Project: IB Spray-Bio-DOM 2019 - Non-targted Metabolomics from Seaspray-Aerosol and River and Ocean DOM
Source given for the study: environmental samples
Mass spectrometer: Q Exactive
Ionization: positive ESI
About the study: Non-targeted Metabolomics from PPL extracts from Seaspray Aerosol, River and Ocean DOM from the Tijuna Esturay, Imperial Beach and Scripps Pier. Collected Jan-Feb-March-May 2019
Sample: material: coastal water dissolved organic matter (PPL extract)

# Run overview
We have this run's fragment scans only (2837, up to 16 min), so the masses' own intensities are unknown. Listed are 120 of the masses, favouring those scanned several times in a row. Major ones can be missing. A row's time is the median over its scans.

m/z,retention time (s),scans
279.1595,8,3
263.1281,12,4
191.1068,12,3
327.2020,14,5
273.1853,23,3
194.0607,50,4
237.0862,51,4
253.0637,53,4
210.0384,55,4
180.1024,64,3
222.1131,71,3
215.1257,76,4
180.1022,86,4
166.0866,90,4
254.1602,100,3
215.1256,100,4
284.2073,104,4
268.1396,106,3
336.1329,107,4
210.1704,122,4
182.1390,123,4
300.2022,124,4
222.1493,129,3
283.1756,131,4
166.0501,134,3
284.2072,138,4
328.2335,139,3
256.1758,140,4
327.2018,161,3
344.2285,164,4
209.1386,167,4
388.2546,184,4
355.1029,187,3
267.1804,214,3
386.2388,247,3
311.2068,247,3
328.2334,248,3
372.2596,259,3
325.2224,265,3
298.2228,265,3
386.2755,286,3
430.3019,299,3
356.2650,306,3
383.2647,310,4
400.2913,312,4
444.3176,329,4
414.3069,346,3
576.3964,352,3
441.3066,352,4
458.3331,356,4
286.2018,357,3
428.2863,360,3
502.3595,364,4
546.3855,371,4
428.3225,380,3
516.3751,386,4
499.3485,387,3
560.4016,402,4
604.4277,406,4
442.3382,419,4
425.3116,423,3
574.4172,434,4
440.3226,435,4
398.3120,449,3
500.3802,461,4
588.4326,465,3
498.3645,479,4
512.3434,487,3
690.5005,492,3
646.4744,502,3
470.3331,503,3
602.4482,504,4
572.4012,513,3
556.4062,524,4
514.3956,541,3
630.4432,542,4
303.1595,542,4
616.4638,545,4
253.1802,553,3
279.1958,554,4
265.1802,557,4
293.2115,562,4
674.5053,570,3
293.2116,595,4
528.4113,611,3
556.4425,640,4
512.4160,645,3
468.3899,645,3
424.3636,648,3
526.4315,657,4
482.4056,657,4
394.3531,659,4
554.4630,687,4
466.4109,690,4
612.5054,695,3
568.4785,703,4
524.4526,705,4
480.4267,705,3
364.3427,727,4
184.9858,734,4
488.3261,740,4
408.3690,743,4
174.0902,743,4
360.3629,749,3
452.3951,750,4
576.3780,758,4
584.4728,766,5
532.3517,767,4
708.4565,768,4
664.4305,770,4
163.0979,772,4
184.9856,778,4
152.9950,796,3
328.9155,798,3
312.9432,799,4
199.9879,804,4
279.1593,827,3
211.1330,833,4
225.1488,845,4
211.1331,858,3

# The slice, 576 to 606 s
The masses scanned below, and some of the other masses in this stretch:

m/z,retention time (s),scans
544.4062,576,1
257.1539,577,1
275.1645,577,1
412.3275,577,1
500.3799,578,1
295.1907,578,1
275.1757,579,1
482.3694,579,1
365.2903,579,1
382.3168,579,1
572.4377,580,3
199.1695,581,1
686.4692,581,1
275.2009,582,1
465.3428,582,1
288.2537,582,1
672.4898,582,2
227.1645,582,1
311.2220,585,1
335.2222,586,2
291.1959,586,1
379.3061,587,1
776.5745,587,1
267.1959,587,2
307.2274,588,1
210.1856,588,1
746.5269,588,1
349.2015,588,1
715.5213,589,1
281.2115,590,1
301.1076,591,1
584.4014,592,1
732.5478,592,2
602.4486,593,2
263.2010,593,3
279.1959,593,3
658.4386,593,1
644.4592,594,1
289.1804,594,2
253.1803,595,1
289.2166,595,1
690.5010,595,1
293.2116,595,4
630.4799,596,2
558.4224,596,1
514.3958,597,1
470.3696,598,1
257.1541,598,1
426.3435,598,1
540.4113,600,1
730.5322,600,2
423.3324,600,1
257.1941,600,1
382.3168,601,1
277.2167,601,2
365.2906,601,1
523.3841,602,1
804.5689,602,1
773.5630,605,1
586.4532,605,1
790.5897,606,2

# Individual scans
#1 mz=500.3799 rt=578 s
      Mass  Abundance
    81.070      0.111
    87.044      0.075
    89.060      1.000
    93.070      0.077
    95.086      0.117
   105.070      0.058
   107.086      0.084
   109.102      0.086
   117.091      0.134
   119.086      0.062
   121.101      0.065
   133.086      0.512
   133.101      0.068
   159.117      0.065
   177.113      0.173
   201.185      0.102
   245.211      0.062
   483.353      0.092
[M+NH4]+ of C24H50O9; best candidate, uncertain: CCCCCCCCOCCOCCOCCOCCOCCOCCOCCOCCO. Confidence 0.58. Likely class: Organooxygen compounds. This scan alone may not settle the call.
Assigned peaks:
81.070: C6H9+
87.044: C4H7O2+
89.060: C4H9O2+
93.070: C7H9+
95.086: C7H11+
105.070: C8H9+
107.086: C8H11+
109.102: C8H13+
117.091: C6H13O2+
119.086: C9H11+
121.101: C9H13+
159.117: C12H15+
177.113: C8H17O4+
201.185: C12H25O2+
245.211: C14H29O3+
483.353: C24H51O9+ loss of NH3
Chance of each structure for C24H50O9 [M+NH4]+:
CCCCCCCCOCCOCCOCCOCCOCCOCCOCCOCCO 58%
something else 42%

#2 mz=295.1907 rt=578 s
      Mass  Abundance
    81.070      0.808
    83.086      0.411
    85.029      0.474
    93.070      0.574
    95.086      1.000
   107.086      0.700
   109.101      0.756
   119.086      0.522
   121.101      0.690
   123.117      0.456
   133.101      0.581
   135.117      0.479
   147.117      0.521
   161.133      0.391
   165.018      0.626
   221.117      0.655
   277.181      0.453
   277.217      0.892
Composition C17H27O4+; not identified further. Confidence 0.99.
Assigned peaks:
81.070: C6H9+
83.086: C6H11+
85.029: C4H5O2+
93.070: C7H9+
95.086: C7H11+
107.086: C8H11+
109.101: C8H13+
119.086: C9H11+
121.101: C9H13+
123.117: C9H15+
135.117: C10H15+
147.117: C11H15+
161.133: C12H17+
221.117: C13H17O3+ loss of C4H10O
277.181: C17H25O3+ loss of H2O

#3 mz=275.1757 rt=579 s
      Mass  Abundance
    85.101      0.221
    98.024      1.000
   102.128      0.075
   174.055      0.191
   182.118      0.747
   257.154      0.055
Likely formula C16H22N2O2 ([M+H]+, ion C16H23N2O2+). Confidence 0.97. Likely class: Benzene and substituted derivatives.
Assigned peaks:
85.101: C6H13+
98.024: C4H4NO2+
102.128: C6H16N+
174.055: C10H8NO2+
182.118: C10H16NO2+ loss of C6H7N

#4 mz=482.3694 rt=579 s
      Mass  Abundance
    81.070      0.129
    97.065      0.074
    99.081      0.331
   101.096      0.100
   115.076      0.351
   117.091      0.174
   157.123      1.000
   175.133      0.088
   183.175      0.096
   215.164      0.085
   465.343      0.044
Likely formula C24H48O8 ([M+NH4]+, ion C24H52NO8+). Confidence 0.94.
Assigned peaks:
81.070: C6H9+
97.065: C6H9O+
99.081: C6H11O+
101.096: C6H13O+
115.076: C6H11O2+
117.091: C6H13O2+
157.123: C9H17O2+
175.133: C9H19O3+
183.175: C12H23O+
215.164: C12H23O3+
465.343: C24H49O8+ loss of NH3

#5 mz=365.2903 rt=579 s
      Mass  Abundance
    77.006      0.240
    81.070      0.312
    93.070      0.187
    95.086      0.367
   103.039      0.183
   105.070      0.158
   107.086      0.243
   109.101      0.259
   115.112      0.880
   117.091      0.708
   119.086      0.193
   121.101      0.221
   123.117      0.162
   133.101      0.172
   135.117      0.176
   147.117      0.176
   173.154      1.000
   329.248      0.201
Likely formula C19H40O6 ([M+H]+, ion C19H41O6+). Confidence 0.89.
Assigned peaks:
81.070: C6H9+
93.070: C7H9+
95.086: C7H11+
103.039: C4H7O3+
105.070: C8H9+
107.086: C8H11+
109.101: C8H13+
115.112: C7H15O+
117.091: C6H13O2+
119.086: C9H11+
121.101: C9H13+
123.117: C9H15+
135.117: C10H15+
147.117: C11H15+
173.154: C10H21O2+

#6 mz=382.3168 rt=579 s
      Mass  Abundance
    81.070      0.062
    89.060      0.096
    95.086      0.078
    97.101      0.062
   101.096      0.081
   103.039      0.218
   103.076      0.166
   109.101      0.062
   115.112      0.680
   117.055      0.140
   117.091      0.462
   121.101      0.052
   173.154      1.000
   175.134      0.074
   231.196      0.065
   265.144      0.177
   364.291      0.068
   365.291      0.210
Elutes with scan 5, and together they fit one molecule, C19H40O6, as [M+H]+ there and [M+NH4]+ here. The ion is then C19H44NO6+.
Assigned peaks:
81.070: C6H9+
89.060: C4H9O2+
95.086: C7H11+
97.101: C7H13+
101.096: C6H13O+
103.039: C4H7O3+
103.076: C5H11O2+
109.101: C8H13+
115.112: C7H15O+
117.055: C5H9O3+
117.091: C6H13O2+
121.101: C9H13+
173.154: C10H21O2+
175.134: C9H19O3+
365.291: C19H41O6+ loss of NH3

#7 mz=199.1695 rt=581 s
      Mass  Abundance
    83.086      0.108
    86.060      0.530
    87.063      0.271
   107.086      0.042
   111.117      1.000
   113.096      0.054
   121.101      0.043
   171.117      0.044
Likely formula C12H22O2 ([M+H]+, ion C12H23O2+). Confidence 0.85.
Assigned peaks:
83.086: C6H11+
107.086: C8H11+
111.117: C8H15+ loss of C4H8O2
113.096: C7H13O+ loss of C5H10O
121.101: C9H13+

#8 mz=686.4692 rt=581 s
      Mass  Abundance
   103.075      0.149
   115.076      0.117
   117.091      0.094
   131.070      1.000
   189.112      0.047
Tentative composition C33H68NO13+. Confidence 0.68.
Assigned peaks:
103.075: C5H11O2+
115.076: C6H11O2+
117.091: C6H13O2+
131.070: C6H11O3+
189.112: C9H17O4+

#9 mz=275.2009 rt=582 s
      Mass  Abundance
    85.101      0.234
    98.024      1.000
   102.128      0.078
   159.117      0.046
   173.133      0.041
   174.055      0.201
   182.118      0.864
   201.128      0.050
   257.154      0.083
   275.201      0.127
Composition C18H27O2+; not identified further. Much of the strong signal is not assigned to this ion.

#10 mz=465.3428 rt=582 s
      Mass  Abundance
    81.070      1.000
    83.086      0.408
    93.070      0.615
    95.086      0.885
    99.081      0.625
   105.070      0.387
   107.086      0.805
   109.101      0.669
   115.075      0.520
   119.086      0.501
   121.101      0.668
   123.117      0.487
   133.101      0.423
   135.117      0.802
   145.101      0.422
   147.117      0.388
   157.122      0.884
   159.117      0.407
Appears at about the same time as scan 4, and together they fit one molecule, C24H48O8, as [M+NH4]+ there and [M+H]+ here. So this ion is probably C24H49O8+.
Assigned peaks:
81.070: C6H9+
83.086: C6H11+
93.070: C7H9+
95.086: C7H11+
99.081: C6H11O+
105.070: C8H9+
107.086: C8H11+
109.101: C8H13+
115.075: C6H11O2+
119.086: C9H11+
121.101: C9H13+
123.117: C9H15+
135.117: C10H15+
145.101: C11H13+
147.117: C11H15+
157.122: C9H17O2+
159.117: C12H15+

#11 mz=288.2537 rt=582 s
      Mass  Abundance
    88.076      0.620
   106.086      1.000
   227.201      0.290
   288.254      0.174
Lauryl diethanolamide, CCCCCCCCCCCC(=O)N(CCO)CCO or a close isomer (C16H33NO3, [M+H]+). Confidence 0.99. Likely class: Fatty Acyls.
Assigned peaks:
88.076: C4H10NO+
106.086: C4H12NO2+
227.201: C14H27O2+ loss of C2H7NO
288.254: C16H34NO3+ (precursor)
Chance of each structure for C16H33NO3 [M+H]+:
Lauryl diethanolamide, CCCCCCCCCCCC(=O)N(CCO)CCO 16%
something else 84%

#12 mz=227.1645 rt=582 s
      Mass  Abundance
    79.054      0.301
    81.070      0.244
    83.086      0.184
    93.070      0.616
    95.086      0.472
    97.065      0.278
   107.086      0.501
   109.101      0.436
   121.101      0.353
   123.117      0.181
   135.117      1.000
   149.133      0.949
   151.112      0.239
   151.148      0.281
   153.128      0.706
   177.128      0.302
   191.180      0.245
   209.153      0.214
Tentatively Methyl dihydrojasmonate, CCCCCC1C(=O)CCC1CC(=O)OC or a related isomer (C13H22O3, [M+H]+). Confidence 0.50.
Assigned peaks:
79.054: C6H7+
81.070: C6H9+
83.086: C6H11+
93.070: C7H9+
95.086: C7H11+
97.065: C6H9O+
107.086: C8H11+
109.101: C8H13+
121.101: C9H13+
123.117: C9H15+
135.117: C10H15+ loss of C3H8O3
149.133: C11H17+ loss of C2H6O3
151.112: C10H15O+ loss of C3H8O2
151.148: C11H19+ loss of C2H4O3
153.128: C10H17O+ loss of C3H6O2
177.128: C12H17O+
209.153: C13H21O2+ loss of H2O
Chance of each structure for C13H22O3 [M+H]+:
Methyl dihydrojasmonate, CCCCCC1C(=O)CCC1CC(=O)OC 44%
something else 56%

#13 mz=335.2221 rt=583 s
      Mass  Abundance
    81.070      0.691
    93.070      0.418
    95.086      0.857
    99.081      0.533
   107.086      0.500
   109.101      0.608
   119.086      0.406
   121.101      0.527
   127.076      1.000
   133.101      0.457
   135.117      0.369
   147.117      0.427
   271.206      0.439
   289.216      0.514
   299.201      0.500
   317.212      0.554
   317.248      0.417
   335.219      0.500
Likely formula C20H30O4 ([M+H]+, ion C20H31O4+). Confidence 0.84.
Assigned peaks:
81.070: C6H9+
93.070: C7H9+
95.086: C7H11+
99.081: C6H11O+
107.086: C8H11+
109.101: C8H13+
119.086: C9H11+
121.101: C9H13+
127.076: C7H11O2+
135.117: C10H15+
147.117: C11H15+
271.206: C19H27O+ loss of CH2O2 + H2O
289.216: C19H29O2+ loss of CH2O2
299.201: C20H27O2+ loss of 2 H2O
317.212: C20H29O3+ loss of H2O
335.219: C20H31O4+ (precursor)
Chance of each structure for C20H30O4 [M+H]+:
CC1(C(=O)O)CCCC2(C)C3CCC4CC3(CCC12)CC4C(=O)O 6%
Agathic acid, C=C1CCC2C(C)(C(=O)O)CCCC2(C)C1CCC(C)=CC(=O)O 4%
something else 90%

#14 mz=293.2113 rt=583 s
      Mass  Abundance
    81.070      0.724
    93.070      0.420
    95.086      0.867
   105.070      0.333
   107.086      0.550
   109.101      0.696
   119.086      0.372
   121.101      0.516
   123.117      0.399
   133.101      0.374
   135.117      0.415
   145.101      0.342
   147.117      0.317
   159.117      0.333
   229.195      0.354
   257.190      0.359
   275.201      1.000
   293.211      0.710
Composition C18H29O3+; not identified further. Confidence 1.00. Likely class: Fatty Acyls.
Assigned peaks:
81.070: C6H9+
93.070: C7H9+
95.086: C7H11+
105.070: C8H9+
107.086: C8H11+
109.101: C8H13+
119.086: C9H11+
121.101: C9H13+
123.117: C9H15+
135.117: C10H15+
145.101: C11H13+
147.117: C11H15+
159.117: C12H15+
229.195: C17H25+ loss of CH2O2 + H2O
257.190: C18H25O+ loss of 2 H2O
275.201: C18H27O2+ loss of H2O
293.211: C18H29O3+ (precursor)

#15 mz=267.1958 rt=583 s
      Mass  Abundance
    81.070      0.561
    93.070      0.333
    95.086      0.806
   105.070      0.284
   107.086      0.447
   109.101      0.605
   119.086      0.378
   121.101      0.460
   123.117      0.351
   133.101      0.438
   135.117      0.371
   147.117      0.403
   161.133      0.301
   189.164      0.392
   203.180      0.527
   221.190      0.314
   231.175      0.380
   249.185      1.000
Composition C16H27O3+; not identified further. Confidence 1.00.
Assigned peaks:
81.070: C6H9+
93.070: C7H9+
95.086: C7H11+
105.070: C8H9+
107.086: C8H11+
109.101: C8H13+
119.086: C9H11+
121.101: C9H13+
123.117: C9H15+
135.117: C10H15+
147.117: C11H15+
161.133: C12H17+
189.164: C14H21+ loss of C2H6O3
203.180: C15H23+ loss of CH2O2 + H2O
221.190: C15H25O+ loss of CH2O2
231.175: C16H23O+ loss of 2 H2O
249.185: C16H25O2+ loss of H2O

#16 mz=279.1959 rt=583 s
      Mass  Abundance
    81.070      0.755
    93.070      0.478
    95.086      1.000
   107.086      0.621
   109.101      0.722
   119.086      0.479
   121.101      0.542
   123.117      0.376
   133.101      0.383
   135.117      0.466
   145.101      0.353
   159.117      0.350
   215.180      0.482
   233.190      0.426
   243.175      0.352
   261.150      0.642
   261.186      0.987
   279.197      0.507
Composition C17H27O3+; not identified further. Confidence 0.99.
Assigned peaks:
81.070: C6H9+
93.070: C7H9+
95.086: C7H11+
107.086: C8H11+
109.101: C8H13+
119.086: C9H11+
121.101: C9H13+
123.117: C9H15+
135.117: C10H15+
145.101: C11H13+
159.117: C12H15+
215.180: C16H23+ loss of CH2O2 + H2O
233.190: C16H25O+ loss of CH2O2
243.175: C17H23O+ loss of 2 H2O
261.186: C17H25O2+ loss of H2O
279.197: C17H27O3+ (precursor)

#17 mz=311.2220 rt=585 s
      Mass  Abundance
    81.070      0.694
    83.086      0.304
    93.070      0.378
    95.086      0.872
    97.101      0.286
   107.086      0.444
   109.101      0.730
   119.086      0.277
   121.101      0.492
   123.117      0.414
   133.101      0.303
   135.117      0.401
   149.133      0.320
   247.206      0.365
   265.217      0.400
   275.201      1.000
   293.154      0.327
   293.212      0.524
Composition C18H31O4+; not identified further. Confidence 1.00.
Assigned peaks:
81.070: C6H9+
83.086: C6H11+
93.070: C7H9+
95.086: C7H11+
97.101: C7H13+
107.086: C8H11+
109.101: C8H13+
119.086: C9H11+
121.101: C9H13+
123.117: C9H15+
135.117: C10H15+
149.133: C11H17+
247.206: C17H27O+ loss of CH2O2 + H2O
265.217: C17H29O2+ loss of CH2O2
275.201: C18H27O2+ loss of 2 H2O
293.212: C18H29O3+ loss of H2O

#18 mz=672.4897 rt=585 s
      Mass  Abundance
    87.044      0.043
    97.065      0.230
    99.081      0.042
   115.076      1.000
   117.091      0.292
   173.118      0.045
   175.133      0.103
Likely formula C33H66O12 ([M+NH4]+, ion C33H70NO12+). Confidence 0.85.
Assigned peaks:
87.044: C4H7O2+
97.065: C6H9O+
99.081: C6H11O+
115.076: C6H11O2+
117.091: C6H13O2+
173.118: C9H17O3+
175.133: C9H19O3+
Chance of each structure for C33H66O12 [M+NH4]+:
CC(O)COC(C)COC(C)COC(C)COC(C)COC(C)COC(C)COC(C)COC(C)COC(C)COCC1CO1 (in silico) 13%
something else 87%

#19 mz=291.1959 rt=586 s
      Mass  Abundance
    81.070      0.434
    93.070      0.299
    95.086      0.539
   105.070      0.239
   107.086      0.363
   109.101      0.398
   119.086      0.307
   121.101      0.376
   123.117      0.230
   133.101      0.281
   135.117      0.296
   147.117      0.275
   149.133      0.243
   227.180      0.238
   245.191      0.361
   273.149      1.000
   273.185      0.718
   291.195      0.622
Composition C18H27O3+; not identified further. Confidence 1.00.
Assigned peaks:
81.070: C6H9+
93.070: C7H9+
95.086: C7H11+
105.070: C8H9+
107.086: C8H11+
109.101: C8H13+
119.086: C9H11+
121.101: C9H13+
123.117: C9H15+
135.117: C10H15+
147.117: C11H15+
149.133: C11H17+
227.180: C17H23+ loss of CH2O2 + H2O
245.191: C17H25O+ loss of CH2O2
273.185: C18H25O2+ loss of H2O
291.195: C18H27O3+ (precursor)

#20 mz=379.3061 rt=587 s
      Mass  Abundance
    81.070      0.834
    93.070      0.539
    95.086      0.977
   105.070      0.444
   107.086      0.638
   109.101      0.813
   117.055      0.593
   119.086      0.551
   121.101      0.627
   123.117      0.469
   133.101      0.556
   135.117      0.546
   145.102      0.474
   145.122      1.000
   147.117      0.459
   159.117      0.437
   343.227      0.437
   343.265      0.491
Tentative composition C20H43O6+. The call may need more than this one scan. Confidence 0.58.
Assigned peaks:
81.070: C6H9+
93.070: C7H9+
95.086: C7H11+
105.070: C8H9+
107.086: C8H11+
109.101: C8H13+
117.055: C5H9O3+
119.086: C9H11+
121.101: C9H13+
123.117: C9H15+
135.117: C10H15+
145.102: C11H13+
145.122: C8H17O2+
147.117: C11H15+
159.117: C12H15+
Chance of each structure for C20H42O6 [M+H]+:
2-[2-[2-[2-(2-decoxyethoxy)ethoxy]ethoxy]ethoxy]ethanol, CCCCCCCCCCOCCOCCOCCOCCOCCO 20%
something else 80%

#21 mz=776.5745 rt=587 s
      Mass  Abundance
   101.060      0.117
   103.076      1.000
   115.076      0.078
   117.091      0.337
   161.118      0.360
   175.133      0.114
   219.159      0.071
Likely formula C38H78O14 ([M+NH4]+, ion C38H82NO14+). Confidence 0.83.
Assigned peaks:
101.060: C5H9O2+
103.076: C5H11O2+
115.076: C6H11O2+
117.091: C6H13O2+
161.118: C8H17O3+
175.133: C9H19O3+
219.159: C11H23O4+
Chance of each structure for C38H78O14 [M+NH4]+:
CC(O)COC(C)COC(C)COC(C)COC(C)COC(C)COC(C)COC(C)COC(C)COC(C)COC(C)COC(C)COCCO (in silico) 6%
CCOCC(O)COC(C)COC(C)COC(C)COC(C)COC(C)COC(C)COC(C)COC(C)COC(C)COC(C)COC(C)CO 6%
CC(CO)OCC(C)OCC(C)OCC(C)OCC(C)OCC(C)OCC(C)OCC(C)OCC(C)OCC(C)OCC(C)OCC(C)OCCO (in silico) 5%
something else 83%

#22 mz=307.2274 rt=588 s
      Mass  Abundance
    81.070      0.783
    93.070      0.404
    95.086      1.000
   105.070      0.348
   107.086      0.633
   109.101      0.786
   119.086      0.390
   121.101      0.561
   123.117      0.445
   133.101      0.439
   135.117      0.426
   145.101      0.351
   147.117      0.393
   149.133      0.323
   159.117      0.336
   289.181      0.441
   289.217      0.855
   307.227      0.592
Composition C19H31O3+; not identified further. Confidence 1.00.
Assigned peaks:
81.070: C6H9+
93.070: C7H9+
95.086: C7H11+
105.070: C8H9+
107.086: C8H11+
109.101: C8H13+
119.086: C9H11+
121.101: C9H13+
123.117: C9H15+
135.117: C10H15+
145.101: C11H13+
147.117: C11H15+
149.133: C11H17+
159.117: C12H15+
289.217: C19H29O2+ loss of H2O
307.227: C19H31O3+ (precursor)

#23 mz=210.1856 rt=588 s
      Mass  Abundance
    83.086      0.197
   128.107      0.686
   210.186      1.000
Composition C13H24NO+; not identified further. Confidence 1.00.
Assigned peaks:
83.086: C6H11+
128.107: C7H14NO+ loss of C6H10
210.186: C13H24NO+ (precursor)
Chance of each structure for C13H23NO [M+H]+:
N,N-dicyclohexylformamide, O=CN(C1CCCCC1)C1CCCCC1 22%
N-cyclohexylcyclohexanecarboxamide, O=C(NC1CCCCC1)C1CCCCC1 5%
something else 73%

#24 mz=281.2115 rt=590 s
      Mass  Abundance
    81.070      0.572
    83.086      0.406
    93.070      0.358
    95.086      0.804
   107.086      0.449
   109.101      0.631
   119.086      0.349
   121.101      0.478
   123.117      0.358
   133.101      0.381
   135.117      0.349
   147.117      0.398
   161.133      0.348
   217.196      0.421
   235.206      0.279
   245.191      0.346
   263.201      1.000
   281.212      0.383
Composition C17H29O3+; not identified further. Confidence 1.00.
Assigned peaks:
81.070: C6H9+
83.086: C6H11+
93.070: C7H9+
95.086: C7H11+
107.086: C8H11+
109.101: C8H13+
119.086: C9H11+
121.101: C9H13+
123.117: C9H15+
135.117: C10H15+
147.117: C11H15+
161.133: C12H17+
217.196: C16H25+ loss of CH2O2 + H2O
235.206: C16H27O+ loss of CH2O2
245.191: C17H25O+ loss of 2 H2O
263.201: C17H27O2+ loss of H2O
281.212: C17H29O3+ (precursor)

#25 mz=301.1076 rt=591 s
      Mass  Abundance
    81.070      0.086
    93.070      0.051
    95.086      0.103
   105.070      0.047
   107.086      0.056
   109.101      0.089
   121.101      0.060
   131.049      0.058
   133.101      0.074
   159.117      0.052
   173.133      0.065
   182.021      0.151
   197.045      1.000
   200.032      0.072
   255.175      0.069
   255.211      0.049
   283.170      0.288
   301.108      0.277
Likely formula C17H16O5 ([M+H]+, ion C17H17O5+). Confidence 0.95.
Assigned peaks:
81.070: C6H9+
93.070: C7H9+
95.086: C7H11+
105.070: C8H9+
107.086: C8H11+
121.101: C9H13+
131.049: C9H7O+
182.021: C8H6O5+•
197.045: C9H9O5+
301.108: C17H17O5+ (precursor)

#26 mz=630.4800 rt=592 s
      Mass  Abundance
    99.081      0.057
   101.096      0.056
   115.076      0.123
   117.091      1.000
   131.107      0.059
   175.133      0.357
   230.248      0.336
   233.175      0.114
Composition C31H68NO11+; not identified further. Confidence 0.96. Likely class: Organooxygen compounds.
Assigned peaks:
99.081: C6H11O+
101.096: C6H13O+
115.076: C6H11O2+
117.091: C6H13O2+
131.107: C7H15O2+
175.133: C9H19O3+
230.248: C14H32NO+
233.175: C12H25O4+

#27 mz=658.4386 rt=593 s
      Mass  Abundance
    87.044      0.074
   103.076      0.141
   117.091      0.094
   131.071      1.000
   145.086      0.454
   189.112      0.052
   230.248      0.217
Composition C31H64NO13+; not identified further. Confidence 0.96. Likely class: Carboxylic acids and derivatives.
Assigned peaks:
87.044: C4H7O2+
103.076: C5H11O2+
117.091: C6H13O2+
131.071: C6H11O3+
145.086: C7H13O3+
189.112: C9H17O4+
230.248: C14H32NO+

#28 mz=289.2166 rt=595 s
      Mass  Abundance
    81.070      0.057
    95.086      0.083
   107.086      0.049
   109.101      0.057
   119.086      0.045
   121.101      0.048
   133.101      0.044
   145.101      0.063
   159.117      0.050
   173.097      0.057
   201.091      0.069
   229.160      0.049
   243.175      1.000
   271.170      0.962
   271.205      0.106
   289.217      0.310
Composition C19H29O2+; not identified further. Confidence 1.00.
Assigned peaks:
81.070: C6H9+
95.086: C7H11+
107.086: C8H11+
109.101: C8H13+
119.086: C9H11+
121.101: C9H13+
145.101: C11H13+
159.117: C12H15+
173.097: C12H13O+
229.160: C16H21O+ loss of C3H8O
243.175: C17H23O+ loss of C2H6O
271.205: C19H27O+ loss of H2O
289.217: C19H29O2+ (precursor)

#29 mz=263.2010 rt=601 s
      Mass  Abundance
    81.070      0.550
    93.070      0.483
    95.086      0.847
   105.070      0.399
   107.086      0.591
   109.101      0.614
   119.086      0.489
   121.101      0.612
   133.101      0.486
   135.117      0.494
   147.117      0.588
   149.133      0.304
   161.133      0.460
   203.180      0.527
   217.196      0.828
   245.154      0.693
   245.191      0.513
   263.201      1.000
Composition C17H27O2+; not identified further. Confidence 0.99.
Assigned peaks:
81.070: C6H9+
93.070: C7H9+
95.086: C7H11+
105.070: C8H9+
107.086: C8H11+
109.101: C8H13+
119.086: C9H11+
121.101: C9H13+
135.117: C10H15+
147.117: C11H15+
149.133: C11H17+
161.133: C12H17+
203.180: C15H23+ loss of C2H4O2
217.196: C16H25+ loss of CH2O2
245.191: C17H25O+ loss of H2O
263.201: C17H27O2+ (precursor)

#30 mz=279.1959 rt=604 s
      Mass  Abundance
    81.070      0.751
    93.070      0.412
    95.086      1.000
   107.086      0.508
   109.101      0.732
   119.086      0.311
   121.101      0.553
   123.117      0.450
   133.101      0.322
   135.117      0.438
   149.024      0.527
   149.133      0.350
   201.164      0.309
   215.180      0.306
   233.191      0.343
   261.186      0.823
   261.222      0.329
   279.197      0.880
Level 3: related to the [M+H-H2O]+ ion of 5-hydroxyculmorin, CC1(C)C(O)CCC2(C)C3C(O)CC2(C)C(O)C31, with +C2H2O (+42.0106 Da). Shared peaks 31, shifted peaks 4. That gives C17H27O3+. Likely change: an acetyl group added. The scaffold is a hypothesis.
Assigned peaks:
81.070: C6H9+
93.070: C7H9+
95.086: C7H11+
107.086: C8H11+
109.101: C8H13+
119.086: C9H11+
121.101: C9H13+
123.117: C9H15+
135.117: C10H15+
149.133: C11H17+
201.164: C15H21+ loss of C2H6O3
233.191: C16H25O+ loss of CH2O2
261.186: C17H25O2+ loss of H2O
279.197: C17H27O3+ (precursor)

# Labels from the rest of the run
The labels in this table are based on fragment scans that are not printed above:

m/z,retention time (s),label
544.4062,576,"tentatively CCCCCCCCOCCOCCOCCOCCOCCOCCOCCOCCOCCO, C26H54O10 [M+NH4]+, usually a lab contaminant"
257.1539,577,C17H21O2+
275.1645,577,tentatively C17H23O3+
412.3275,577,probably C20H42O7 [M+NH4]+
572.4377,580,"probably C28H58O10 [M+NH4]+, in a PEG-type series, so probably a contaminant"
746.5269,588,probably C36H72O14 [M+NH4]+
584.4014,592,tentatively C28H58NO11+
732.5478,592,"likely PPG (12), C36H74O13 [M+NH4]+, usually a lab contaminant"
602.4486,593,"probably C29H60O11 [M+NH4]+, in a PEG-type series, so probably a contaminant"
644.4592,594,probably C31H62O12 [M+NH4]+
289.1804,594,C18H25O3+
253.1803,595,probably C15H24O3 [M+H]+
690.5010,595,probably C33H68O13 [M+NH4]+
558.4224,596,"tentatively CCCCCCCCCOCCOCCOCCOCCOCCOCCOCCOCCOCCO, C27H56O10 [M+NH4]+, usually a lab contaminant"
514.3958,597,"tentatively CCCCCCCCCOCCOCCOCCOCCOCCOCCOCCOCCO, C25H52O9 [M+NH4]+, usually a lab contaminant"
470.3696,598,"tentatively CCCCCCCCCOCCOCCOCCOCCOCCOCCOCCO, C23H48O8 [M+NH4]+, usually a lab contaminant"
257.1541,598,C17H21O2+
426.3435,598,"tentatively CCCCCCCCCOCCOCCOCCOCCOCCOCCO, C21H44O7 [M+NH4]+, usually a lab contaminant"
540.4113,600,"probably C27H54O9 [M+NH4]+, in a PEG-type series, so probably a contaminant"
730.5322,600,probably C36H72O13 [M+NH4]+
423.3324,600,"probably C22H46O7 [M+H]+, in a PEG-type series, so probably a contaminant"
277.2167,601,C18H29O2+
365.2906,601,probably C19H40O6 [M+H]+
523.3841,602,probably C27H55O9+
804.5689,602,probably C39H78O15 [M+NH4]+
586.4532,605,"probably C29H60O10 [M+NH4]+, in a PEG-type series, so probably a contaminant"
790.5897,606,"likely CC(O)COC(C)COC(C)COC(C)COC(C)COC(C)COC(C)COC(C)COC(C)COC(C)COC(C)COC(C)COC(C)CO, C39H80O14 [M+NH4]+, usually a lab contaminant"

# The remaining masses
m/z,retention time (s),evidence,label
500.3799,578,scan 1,"tentatively CCCCCCCCOCCOCCOCCOCCOCCOCCOCCOCCO, C24H50O9 [M+NH4]+, usually a lab contaminant"
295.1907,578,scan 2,C17H27O4+
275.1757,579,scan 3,probably C16H22N2O2 [M+H]+
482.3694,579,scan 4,probably C24H48O8 [M+NH4]+
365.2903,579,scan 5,probably C19H40O6 [M+H]+
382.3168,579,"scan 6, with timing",probably [M+NH4]+ of the molecule that gives 365.2903 (C19H40O6)
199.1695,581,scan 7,probably C12H22O2 [M+H]+
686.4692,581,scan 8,tentatively C33H68NO13+
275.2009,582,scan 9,probably C18H27O2+ (the spectrum may be mixed)
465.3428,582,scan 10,tentatively C24H49O8+
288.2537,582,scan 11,"Lauryl diethanolamide or an isomer, C16H33NO3 [M+H]+, usually a lab contaminant"
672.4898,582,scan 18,probably C33H66O12 [M+NH4]+
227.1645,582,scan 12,"tentatively Methyl dihydrojasmonate or an isomer, C13H22O3 [M+H]+"
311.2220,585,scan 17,C18H31O4+
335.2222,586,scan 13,probably C20H30O4 [M+H]+
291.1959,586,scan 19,C18H27O3+
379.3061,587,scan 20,"tentatively C20H43O6+, in a PEG-type series, so probably a contaminant"
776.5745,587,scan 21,"probably C38H78O14 [M+NH4]+, in a PEG-type series, so probably a contaminant"
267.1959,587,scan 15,C16H27O3+
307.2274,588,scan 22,C19H31O3+
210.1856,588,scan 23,C13H24NO+
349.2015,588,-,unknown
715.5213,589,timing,"probably [M+H]+ of the molecule that gives 732.5478 (likely PPG (12)), usually a lab contaminant"
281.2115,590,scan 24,C17H29O3+
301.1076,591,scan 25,probably C17H16O5 [M+H]+
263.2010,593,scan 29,C17H27O2+
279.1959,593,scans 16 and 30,C17H27O3+
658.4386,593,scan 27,C31H64NO13+
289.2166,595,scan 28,C19H29O2+
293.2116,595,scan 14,C18H29O3+
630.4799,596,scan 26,"C31H68NO11+, in a PEG-type series, so probably a contaminant"
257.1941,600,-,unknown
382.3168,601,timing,probably [M+NH4]+ of the molecule that gives 365.2906 (C19H40O6)
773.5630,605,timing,"probably [M+H]+ of the molecule that gives 790.5897 (C39H80O14), usually a lab contaminant"

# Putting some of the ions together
- At 579 s, 2 masses probably come from one molecule, C19H40O6: 365.2903 [M+H]+ and 382.3168 [M+NH4]+.
- At 592 s, 2 masses probably come from one molecule, likely PPG (12) (C36H74O13), usually a lab contaminant: 732.5478 [M+NH4]+ and 715.5213 [M+H]+.
- At 601 s, 2 masses probably come from one molecule, C19H40O6: 365.2906 [M+H]+ and 382.3168 [M+NH4]+.
- At 606 s, 2 masses probably come from one molecule, likely CC(O)COC(C)COC(C)COC(C)COC(C)COC(C)COC(C)COC(C)COC(C)COC(C)COC(C)COC(C)COC(C)CO (C39H80O14), usually a lab contaminant: 790.5897 [M+NH4]+ and 773.5630 [M+H]+.